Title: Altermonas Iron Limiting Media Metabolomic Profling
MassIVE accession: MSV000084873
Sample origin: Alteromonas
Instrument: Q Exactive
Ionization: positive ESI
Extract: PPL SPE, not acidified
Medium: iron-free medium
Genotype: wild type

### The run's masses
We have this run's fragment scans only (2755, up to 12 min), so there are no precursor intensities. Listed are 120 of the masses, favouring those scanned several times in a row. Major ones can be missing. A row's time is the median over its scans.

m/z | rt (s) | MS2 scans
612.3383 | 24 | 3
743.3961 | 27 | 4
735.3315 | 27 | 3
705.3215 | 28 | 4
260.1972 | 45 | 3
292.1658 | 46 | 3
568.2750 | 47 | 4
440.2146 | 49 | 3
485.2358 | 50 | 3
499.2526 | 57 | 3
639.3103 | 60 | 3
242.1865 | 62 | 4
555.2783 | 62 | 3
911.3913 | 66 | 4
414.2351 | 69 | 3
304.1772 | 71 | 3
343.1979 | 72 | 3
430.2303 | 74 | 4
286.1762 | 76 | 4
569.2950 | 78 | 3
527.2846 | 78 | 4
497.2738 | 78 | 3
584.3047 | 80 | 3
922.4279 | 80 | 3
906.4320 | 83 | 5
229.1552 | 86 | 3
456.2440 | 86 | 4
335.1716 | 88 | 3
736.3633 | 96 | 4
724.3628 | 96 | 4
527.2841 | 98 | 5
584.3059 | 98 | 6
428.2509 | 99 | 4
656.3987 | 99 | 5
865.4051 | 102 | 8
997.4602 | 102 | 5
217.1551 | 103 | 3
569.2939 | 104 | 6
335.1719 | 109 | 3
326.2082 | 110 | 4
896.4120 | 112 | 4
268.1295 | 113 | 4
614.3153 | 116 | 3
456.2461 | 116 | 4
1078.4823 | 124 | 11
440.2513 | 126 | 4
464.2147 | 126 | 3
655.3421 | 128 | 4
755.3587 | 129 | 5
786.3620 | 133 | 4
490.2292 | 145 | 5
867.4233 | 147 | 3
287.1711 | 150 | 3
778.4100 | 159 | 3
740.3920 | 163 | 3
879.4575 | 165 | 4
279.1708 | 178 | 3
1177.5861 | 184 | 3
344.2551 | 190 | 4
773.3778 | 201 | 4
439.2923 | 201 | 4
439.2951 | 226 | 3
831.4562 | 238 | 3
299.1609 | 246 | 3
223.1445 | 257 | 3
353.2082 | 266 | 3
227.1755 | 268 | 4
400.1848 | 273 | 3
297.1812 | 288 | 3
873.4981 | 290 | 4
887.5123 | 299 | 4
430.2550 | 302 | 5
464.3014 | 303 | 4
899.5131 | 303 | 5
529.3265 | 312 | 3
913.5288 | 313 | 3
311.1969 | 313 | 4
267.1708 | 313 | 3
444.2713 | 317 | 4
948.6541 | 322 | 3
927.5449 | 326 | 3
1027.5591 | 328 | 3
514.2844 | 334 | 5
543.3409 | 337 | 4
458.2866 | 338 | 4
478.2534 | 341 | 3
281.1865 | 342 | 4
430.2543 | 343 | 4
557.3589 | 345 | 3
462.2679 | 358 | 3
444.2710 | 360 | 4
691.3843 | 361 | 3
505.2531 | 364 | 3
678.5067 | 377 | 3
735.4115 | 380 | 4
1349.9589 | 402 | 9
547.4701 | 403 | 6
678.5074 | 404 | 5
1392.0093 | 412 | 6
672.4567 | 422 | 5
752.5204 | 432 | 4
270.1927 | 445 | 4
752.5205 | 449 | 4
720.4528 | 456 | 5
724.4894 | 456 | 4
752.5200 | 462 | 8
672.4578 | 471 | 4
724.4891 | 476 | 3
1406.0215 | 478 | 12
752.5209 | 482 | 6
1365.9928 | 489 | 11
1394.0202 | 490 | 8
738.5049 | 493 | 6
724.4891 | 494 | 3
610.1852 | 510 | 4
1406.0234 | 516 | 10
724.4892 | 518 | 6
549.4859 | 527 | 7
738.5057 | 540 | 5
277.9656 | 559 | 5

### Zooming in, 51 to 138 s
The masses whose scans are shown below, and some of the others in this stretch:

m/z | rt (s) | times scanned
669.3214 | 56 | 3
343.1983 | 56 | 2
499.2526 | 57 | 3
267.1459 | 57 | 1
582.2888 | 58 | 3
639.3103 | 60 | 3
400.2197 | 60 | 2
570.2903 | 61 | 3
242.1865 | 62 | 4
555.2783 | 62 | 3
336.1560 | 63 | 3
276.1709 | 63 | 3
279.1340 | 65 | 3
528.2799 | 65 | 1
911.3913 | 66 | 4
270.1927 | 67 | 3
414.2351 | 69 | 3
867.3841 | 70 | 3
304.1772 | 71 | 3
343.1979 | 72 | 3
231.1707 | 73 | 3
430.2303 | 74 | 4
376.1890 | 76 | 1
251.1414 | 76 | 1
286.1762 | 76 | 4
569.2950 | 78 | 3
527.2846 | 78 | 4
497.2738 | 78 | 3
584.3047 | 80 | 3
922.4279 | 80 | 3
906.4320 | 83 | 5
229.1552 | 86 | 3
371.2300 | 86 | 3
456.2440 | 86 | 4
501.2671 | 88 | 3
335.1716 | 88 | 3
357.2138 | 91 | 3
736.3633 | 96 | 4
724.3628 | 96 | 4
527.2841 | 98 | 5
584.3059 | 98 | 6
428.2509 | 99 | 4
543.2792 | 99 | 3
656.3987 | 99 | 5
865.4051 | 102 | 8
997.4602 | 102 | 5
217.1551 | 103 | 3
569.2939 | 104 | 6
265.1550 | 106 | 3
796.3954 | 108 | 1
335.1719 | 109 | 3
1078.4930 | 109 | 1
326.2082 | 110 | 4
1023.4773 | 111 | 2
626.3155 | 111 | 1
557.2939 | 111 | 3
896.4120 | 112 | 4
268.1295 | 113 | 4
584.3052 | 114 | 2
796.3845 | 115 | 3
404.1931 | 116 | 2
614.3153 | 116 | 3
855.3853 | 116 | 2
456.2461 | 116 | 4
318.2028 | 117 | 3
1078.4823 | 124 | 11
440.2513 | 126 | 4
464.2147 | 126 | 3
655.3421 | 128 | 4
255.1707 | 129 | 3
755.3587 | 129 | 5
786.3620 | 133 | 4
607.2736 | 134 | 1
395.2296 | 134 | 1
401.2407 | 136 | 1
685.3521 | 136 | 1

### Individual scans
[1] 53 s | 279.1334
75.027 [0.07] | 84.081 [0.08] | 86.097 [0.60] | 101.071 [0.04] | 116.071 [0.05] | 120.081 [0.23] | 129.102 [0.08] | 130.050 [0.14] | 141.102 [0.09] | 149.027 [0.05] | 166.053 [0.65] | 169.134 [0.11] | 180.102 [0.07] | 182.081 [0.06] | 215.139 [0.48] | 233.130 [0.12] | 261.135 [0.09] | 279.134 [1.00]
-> C14H19N2O4+; most likely C14H18N2O4 as [M+H]+. No structure assigned. This scan alone may not settle the call.
Chance of each structure for C14H18N2O4 [M+H]+:
tyrosyl-proline, NC(Cc1ccc(O)cc1)C(=O)N1CCCC1C(=O)O 0.26
something else 0.74

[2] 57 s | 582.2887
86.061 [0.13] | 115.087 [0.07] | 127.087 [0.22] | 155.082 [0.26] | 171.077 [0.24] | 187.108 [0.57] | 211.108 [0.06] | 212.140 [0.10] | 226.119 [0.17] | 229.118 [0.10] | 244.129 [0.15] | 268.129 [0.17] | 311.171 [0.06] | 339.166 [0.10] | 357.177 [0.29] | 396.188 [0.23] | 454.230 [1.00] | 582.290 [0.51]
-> C25H40N7O9+; most likely C25H39N7O9 as [M+H]+. No structure assigned. Class: Polypeptides.

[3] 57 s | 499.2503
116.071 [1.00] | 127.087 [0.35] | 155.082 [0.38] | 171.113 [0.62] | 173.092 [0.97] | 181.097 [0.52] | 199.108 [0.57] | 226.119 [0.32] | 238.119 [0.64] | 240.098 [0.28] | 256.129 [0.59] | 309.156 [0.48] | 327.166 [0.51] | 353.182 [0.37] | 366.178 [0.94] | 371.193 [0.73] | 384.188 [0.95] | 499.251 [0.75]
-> C21H35N6O8+; most likely C21H34N6O8 as [M+H]+. No structure assigned.

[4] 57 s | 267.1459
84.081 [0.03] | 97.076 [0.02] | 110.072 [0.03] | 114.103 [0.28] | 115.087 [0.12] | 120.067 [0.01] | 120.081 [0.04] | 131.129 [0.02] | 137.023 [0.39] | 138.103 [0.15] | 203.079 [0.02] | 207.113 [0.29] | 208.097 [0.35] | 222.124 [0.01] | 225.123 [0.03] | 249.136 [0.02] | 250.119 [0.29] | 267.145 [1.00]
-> C12H19N4O3+; most likely C12H18N4O3 as [M+H]+. No structure assigned.
Chance of each structure for C12H18N4O3 [M+H]+:
N-[4-(diaminomethylideneamino)butyl]-3,4-dihydroxybenzamide, N=C(N)NCCCCNC(=O)c1ccc(O)c(O)c1 (in silico) 0.07
N-[4-(diaminomethylideneamino)butyl]-2,4-dihydroxybenzamide, N=C(N)NCCCCNC(=O)c1ccc(O)cc1O (in silico) 0.03
something else 0.90

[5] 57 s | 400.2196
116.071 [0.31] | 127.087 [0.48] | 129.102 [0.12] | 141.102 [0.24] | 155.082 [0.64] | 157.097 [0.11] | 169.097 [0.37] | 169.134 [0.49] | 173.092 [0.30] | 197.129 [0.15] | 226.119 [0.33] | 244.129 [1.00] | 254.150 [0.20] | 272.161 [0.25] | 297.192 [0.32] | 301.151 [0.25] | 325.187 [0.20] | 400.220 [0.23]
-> C17H30N5O6+; most likely C17H29N5O6 as [M+H]+. No structure assigned.
Chance of each structure for C17H29N5O6 [M+H]+:
CC(NC(=O)C1CCCN1C(=O)CNC(=O)C(N)C(C)C)C(=O)NCC(=O)O (in silico) 0.23
something else 0.77

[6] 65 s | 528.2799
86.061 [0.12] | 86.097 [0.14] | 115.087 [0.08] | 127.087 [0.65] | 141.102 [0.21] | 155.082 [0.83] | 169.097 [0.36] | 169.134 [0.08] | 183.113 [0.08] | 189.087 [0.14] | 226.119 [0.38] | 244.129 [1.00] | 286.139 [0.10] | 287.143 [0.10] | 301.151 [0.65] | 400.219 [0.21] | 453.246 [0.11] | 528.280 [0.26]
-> C22H38N7O8+; most likely C22H37N7O8 as [M+H]+. No structure assigned.

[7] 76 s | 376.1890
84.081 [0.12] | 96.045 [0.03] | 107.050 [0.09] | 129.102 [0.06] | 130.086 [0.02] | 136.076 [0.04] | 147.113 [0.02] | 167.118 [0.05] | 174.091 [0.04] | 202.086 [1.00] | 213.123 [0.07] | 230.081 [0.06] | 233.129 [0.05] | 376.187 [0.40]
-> Tentative composition C19H26N3O5+.

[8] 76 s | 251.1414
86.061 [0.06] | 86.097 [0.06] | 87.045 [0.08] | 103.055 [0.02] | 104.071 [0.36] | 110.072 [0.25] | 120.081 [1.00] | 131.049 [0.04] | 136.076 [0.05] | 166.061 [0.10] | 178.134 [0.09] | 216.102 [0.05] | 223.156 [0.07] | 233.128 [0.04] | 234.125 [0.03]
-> Small ions: 104.071 C4H10NO2+, 87.045 C4H7O2+, 86.097 C5H12N+, 86.061 C4H8NO+. Formula: undetermined. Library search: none.

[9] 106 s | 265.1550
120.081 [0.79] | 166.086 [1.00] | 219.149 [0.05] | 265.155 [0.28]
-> Tentatively 2-(5-aminopentanoylamino)-3-phenylpropanoic acid, NCCCCC(=O)NC(Cc1ccccc1)C(=O)O or a related isomer (C14H20N2O3, [M+H]+).
Chance of each structure for C14H20N2O3 [M+H]+:
2-(5-aminopentanoylamino)-3-phenylpropanoic acid, NCCCCC(=O)NC(Cc1ccccc1)C(=O)O 0.17
2-(4-aminopentanoylamino)-3-phenylpropanoic acid, CC(N)CCC(=O)NC(Cc1ccccc1)C(=O)O 0.11
2-[(4-amino-2-methylbutanoyl)amino]-3-phenylpropanoic acid, CC(CCN)C(=O)NC(Cc1ccccc1)C(=O)O 0.04
something else 0.68

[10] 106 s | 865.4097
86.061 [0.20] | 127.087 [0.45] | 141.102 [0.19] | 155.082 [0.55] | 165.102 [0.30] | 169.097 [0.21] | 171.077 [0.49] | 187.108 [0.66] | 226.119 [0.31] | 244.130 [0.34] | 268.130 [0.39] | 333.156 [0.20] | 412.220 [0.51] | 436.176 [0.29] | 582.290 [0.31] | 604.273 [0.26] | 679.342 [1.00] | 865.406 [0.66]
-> C42H57N8O12+; most likely C21H28N4O6 as [2M+H]+. No structure assigned. This ion alone may not settle the call.

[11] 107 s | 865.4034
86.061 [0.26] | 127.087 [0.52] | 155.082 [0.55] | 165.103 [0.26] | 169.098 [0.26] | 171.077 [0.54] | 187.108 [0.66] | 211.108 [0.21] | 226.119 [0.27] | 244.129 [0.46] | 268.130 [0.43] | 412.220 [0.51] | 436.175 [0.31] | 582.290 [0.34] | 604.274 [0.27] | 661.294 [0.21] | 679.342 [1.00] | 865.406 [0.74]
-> Small ions: 171.077 C7H11N2O3+, 165.103 C9H13N2O+, 155.082 C7H11N2O2+, 127.087 C6H11N2O+, 86.061 C4H8NO+. Formula: undetermined. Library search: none.

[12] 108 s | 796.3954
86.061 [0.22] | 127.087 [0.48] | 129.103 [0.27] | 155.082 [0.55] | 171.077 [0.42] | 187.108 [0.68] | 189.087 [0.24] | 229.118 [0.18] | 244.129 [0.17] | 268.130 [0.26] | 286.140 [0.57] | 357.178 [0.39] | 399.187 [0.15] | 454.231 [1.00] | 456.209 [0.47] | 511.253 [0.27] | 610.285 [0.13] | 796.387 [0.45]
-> Small ions: 171.077 C7H11N2O3+, 155.082 C7H11N2O2+, 129.103 C6H13N2O+, 127.087 C6H11N2O+, 86.061 C4H8NO+. Formula: undetermined. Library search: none.

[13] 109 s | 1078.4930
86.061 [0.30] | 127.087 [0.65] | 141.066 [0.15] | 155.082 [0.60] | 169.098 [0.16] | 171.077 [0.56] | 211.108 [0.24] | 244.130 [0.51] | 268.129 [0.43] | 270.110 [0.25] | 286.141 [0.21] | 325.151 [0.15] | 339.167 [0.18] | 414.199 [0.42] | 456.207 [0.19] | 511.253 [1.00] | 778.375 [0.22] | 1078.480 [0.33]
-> Small ions: 171.077 C7H11N2O3+, 169.098 C8H13N2O2+, 155.082 C7H11N2O2+, 127.087 C6H11N2O+, 86.061 C4H8NO+. Formula: undetermined. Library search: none.

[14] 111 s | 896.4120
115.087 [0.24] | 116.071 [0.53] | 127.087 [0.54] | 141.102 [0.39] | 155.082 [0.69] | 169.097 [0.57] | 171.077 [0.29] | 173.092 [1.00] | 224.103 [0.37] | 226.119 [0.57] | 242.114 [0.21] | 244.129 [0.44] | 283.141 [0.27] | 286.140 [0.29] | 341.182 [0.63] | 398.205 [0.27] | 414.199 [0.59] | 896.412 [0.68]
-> Small ions: 173.092 C7H13N2O3+, 169.097 C8H13N2O2+, 155.082 C7H11N2O2+, 127.087 C6H11N2O+, 116.071 C5H10NO2+. Formula: undetermined. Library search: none.

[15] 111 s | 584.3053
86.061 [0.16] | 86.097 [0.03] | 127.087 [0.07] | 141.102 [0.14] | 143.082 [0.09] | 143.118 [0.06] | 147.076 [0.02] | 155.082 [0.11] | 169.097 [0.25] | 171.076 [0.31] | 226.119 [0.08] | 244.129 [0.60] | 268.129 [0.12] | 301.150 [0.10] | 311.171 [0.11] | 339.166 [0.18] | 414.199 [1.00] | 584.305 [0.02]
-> Tentative composition C25H42N7O9+.

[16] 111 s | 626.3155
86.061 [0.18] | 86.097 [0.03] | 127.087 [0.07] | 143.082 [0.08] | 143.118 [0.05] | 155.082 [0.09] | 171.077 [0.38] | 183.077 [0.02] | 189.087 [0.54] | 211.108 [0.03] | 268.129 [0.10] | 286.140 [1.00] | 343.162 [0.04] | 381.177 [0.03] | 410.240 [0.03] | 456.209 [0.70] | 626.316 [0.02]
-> Tentative composition C27H44N7O10+.

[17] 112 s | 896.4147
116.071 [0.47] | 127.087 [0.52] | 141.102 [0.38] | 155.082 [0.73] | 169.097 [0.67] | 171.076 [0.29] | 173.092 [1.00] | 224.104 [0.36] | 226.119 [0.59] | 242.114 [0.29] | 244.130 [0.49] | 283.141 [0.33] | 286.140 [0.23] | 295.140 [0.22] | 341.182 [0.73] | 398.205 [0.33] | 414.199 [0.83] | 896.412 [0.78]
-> Small ions: 173.092 C7H13N2O3+, 169.097 C8H13N2O2+, 155.082 C7H11N2O2+, 127.087 C6H11N2O+, 116.071 C5H10NO2+. Formula: undetermined. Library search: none.

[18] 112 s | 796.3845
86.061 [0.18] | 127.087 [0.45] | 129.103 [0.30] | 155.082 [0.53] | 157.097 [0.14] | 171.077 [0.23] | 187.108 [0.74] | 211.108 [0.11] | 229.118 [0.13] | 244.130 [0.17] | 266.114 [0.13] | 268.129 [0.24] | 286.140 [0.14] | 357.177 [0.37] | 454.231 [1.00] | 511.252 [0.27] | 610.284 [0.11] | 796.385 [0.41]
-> Tentative composition C34H54N9O13+.

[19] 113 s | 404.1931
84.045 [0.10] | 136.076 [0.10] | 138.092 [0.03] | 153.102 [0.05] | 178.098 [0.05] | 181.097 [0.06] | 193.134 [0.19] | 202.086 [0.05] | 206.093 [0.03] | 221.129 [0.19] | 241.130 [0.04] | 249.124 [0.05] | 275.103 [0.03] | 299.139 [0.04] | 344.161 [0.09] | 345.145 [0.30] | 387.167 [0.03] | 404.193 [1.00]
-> Neutral losses: NH3 to 387.167. C19H26N5O5+; most likely C19H25N5O5 as [M+H]+. No structure assigned.

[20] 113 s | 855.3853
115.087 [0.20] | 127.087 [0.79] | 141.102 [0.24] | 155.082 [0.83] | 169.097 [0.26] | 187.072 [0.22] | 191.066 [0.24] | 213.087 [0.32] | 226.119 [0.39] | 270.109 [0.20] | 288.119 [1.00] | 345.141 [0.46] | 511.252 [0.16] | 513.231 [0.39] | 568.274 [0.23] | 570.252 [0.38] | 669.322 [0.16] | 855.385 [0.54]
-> Small ions: 169.097 C8H13N2O2+, 155.082 C7H11N2O2+, 141.102 C7H13N2O+, 127.087 C6H11N2O+, 115.087 C5H11N2O+. Formula: undetermined. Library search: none.

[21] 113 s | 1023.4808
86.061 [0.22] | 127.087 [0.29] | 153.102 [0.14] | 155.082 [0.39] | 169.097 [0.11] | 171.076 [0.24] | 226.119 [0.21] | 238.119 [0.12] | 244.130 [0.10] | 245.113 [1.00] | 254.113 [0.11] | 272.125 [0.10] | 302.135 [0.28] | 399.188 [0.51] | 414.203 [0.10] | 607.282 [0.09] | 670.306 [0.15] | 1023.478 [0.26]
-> Small ions: 171.076 C7H11N2O3+, 169.097 C8H13N2O2+, 155.082 C7H11N2O2+, 153.102 C8H13N2O+, 127.087 C6H11N2O+. Formula: undetermined. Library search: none.

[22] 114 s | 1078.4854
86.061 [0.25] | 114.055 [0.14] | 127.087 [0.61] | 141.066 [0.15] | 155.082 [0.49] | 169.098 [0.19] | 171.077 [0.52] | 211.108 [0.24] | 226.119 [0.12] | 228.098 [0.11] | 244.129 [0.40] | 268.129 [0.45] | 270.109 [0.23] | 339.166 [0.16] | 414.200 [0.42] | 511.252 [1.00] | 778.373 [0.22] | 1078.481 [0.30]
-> Small ions: 171.077 C7H11N2O3+, 169.098 C8H13N2O2+, 155.082 C7H11N2O2+, 127.087 C6H11N2O+, 86.061 C4H8NO+. Formula: undetermined. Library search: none.

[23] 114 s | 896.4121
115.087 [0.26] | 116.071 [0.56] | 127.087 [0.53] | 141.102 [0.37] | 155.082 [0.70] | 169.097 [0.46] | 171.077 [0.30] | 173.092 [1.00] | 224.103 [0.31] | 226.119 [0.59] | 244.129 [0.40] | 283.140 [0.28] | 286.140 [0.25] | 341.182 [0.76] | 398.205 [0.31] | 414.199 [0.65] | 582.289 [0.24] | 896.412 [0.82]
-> Small ions: 173.092 C7H13N2O3+, 169.097 C8H13N2O2+, 155.082 C7H11N2O2+, 127.087 C6H11N2O+, 116.071 C5H10NO2+. Formula: undetermined. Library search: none.

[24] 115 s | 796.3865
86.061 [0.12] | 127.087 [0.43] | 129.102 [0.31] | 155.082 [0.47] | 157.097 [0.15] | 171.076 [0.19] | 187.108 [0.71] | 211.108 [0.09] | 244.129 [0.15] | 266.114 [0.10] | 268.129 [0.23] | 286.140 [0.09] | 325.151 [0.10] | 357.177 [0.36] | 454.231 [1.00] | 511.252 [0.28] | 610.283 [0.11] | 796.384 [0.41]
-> Tentative composition C34H54N9O13+.

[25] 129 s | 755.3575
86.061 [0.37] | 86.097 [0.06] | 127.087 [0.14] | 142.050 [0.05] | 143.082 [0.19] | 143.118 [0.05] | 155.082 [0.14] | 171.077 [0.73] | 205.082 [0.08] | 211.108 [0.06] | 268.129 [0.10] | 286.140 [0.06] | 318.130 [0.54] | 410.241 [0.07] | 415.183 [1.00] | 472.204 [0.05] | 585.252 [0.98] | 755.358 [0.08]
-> Small ions: 171.077 C7H11N2O3+, 155.082 C7H11N2O2+, 143.082 C6H11N2O2+, 127.087 C6H11N2O+, 86.061 C4H8NO+. Formula: undetermined. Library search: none.

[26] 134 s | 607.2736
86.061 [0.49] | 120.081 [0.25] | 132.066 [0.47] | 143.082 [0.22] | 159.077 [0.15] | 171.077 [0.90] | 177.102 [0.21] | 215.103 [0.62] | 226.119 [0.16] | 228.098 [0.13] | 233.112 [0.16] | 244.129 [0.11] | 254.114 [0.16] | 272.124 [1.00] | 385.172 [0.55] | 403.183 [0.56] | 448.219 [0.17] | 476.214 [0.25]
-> C27H39N6O10+; most likely C27H38N6O10 as [M+H]+. No structure assigned.
Chance of each structure for C27H38N6O10 [M+H]+:
CC(O)C(NC(=O)CNC(=O)C1CC(O)CN1C(=O)C(Cc1ccccc1)NC(=O)CN)C(=O)N1CC(O)CC1C(=O)O (in silico) 0.18
something else 0.82

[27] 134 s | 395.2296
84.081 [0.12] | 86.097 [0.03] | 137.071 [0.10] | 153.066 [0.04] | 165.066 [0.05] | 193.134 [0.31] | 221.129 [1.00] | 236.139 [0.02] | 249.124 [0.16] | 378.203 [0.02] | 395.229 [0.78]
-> C19H31N4O5+ fits the precursor's mass; [M+H]+ of C19H30N4O5. Structure not assigned.

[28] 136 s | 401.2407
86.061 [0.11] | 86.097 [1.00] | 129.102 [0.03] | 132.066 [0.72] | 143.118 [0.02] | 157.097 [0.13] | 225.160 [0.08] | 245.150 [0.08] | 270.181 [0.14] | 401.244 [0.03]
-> C18H33N4O6+; most likely C18H32N4O6 as [M+H]+. No structure assigned.

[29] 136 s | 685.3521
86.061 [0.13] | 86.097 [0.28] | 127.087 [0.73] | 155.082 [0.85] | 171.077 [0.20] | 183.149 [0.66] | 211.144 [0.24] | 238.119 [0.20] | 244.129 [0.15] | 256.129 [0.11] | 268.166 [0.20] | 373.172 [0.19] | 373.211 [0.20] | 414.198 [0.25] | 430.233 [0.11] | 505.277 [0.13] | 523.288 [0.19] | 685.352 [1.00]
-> Small ions: 171.077 C7H11N2O3+, 155.082 C7H11N2O2+, 127.087 C6H11N2O+, 86.097 C5H12N+, 86.061 C4H8NO+. Formula candidates: C29H49N8O11+, score 0.16. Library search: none.

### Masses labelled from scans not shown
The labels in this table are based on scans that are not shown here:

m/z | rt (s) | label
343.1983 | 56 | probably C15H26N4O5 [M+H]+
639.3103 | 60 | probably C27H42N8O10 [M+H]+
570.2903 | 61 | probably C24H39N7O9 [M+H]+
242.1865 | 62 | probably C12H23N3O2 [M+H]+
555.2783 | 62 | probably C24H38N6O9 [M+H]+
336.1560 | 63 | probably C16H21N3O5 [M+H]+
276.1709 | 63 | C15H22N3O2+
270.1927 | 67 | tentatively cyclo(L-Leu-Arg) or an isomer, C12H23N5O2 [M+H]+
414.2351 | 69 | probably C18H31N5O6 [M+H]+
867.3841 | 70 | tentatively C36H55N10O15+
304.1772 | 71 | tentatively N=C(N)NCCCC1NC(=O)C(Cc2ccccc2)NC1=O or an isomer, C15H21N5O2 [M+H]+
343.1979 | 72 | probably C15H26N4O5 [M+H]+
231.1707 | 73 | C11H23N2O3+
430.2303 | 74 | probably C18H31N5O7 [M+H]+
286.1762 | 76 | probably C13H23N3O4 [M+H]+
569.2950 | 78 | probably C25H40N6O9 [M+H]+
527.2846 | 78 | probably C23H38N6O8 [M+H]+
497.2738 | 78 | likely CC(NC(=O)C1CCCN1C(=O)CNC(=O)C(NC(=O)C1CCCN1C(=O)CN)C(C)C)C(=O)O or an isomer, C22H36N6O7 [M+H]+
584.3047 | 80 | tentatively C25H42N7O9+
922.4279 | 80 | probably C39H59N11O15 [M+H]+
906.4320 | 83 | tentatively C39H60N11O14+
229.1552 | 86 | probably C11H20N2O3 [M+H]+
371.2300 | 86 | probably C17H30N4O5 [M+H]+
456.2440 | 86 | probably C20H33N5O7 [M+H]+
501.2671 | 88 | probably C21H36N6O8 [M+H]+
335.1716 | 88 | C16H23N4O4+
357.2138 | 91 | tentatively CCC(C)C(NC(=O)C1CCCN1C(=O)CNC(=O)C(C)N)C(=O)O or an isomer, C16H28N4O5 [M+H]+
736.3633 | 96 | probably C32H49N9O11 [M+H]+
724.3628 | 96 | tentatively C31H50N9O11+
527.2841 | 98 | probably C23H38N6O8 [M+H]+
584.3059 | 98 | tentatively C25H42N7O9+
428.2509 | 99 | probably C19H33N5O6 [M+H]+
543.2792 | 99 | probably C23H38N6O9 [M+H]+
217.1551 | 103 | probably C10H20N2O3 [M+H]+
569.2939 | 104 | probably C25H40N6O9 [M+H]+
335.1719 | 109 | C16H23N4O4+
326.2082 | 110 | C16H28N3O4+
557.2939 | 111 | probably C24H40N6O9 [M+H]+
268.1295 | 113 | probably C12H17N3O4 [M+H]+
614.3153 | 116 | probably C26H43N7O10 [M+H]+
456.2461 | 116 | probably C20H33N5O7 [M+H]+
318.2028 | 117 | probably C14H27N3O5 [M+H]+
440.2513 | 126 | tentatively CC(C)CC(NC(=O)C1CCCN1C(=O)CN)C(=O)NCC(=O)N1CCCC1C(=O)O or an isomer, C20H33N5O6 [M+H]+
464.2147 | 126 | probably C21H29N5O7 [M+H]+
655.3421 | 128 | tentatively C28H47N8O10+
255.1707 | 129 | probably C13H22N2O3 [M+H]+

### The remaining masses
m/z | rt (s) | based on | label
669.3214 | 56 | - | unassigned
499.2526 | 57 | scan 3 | probably C21H34N6O8 [M+H]+
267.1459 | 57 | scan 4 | probably C12H18N4O3 [M+H]+
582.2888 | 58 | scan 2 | probably C25H39N7O9 [M+H]+
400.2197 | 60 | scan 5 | probably C17H29N5O6 [M+H]+
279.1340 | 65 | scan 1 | probably C14H18N2O4 [M+H]+
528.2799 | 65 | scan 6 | probably C22H37N7O8 [M+H]+
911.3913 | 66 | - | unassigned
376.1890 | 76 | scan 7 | tentatively C19H26N3O5+
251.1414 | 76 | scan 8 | unassigned
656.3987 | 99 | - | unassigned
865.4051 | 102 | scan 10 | probably C21H28N4O6 [2M+H]+
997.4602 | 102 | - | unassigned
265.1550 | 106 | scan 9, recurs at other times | tentatively 2-(5-aminopentanoylamino)-3-phenylpropanoic acid or an isomer, C14H20N2O3 [M+H]+ (perhaps background, or a peak's tail)
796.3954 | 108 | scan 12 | unassigned
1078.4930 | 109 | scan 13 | unassigned
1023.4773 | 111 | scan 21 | unassigned
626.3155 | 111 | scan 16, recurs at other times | tentatively C27H44N7O10+ (perhaps background, or a peak's tail)
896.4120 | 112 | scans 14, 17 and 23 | unassigned
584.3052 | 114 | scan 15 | tentatively C25H42N7O9+
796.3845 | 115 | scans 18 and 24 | tentatively C34H54N9O13+
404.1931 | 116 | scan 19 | probably C19H25N5O5 [M+H]+
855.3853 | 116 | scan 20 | unassigned
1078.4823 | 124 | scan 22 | unassigned
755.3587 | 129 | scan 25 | unassigned
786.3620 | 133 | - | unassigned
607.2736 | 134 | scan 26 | probably C27H38N6O10 [M+H]+
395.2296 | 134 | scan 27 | probably C19H30N4O5 [M+H]+
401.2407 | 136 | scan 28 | probably C18H32N4O6 [M+H]+
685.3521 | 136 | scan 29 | unassigned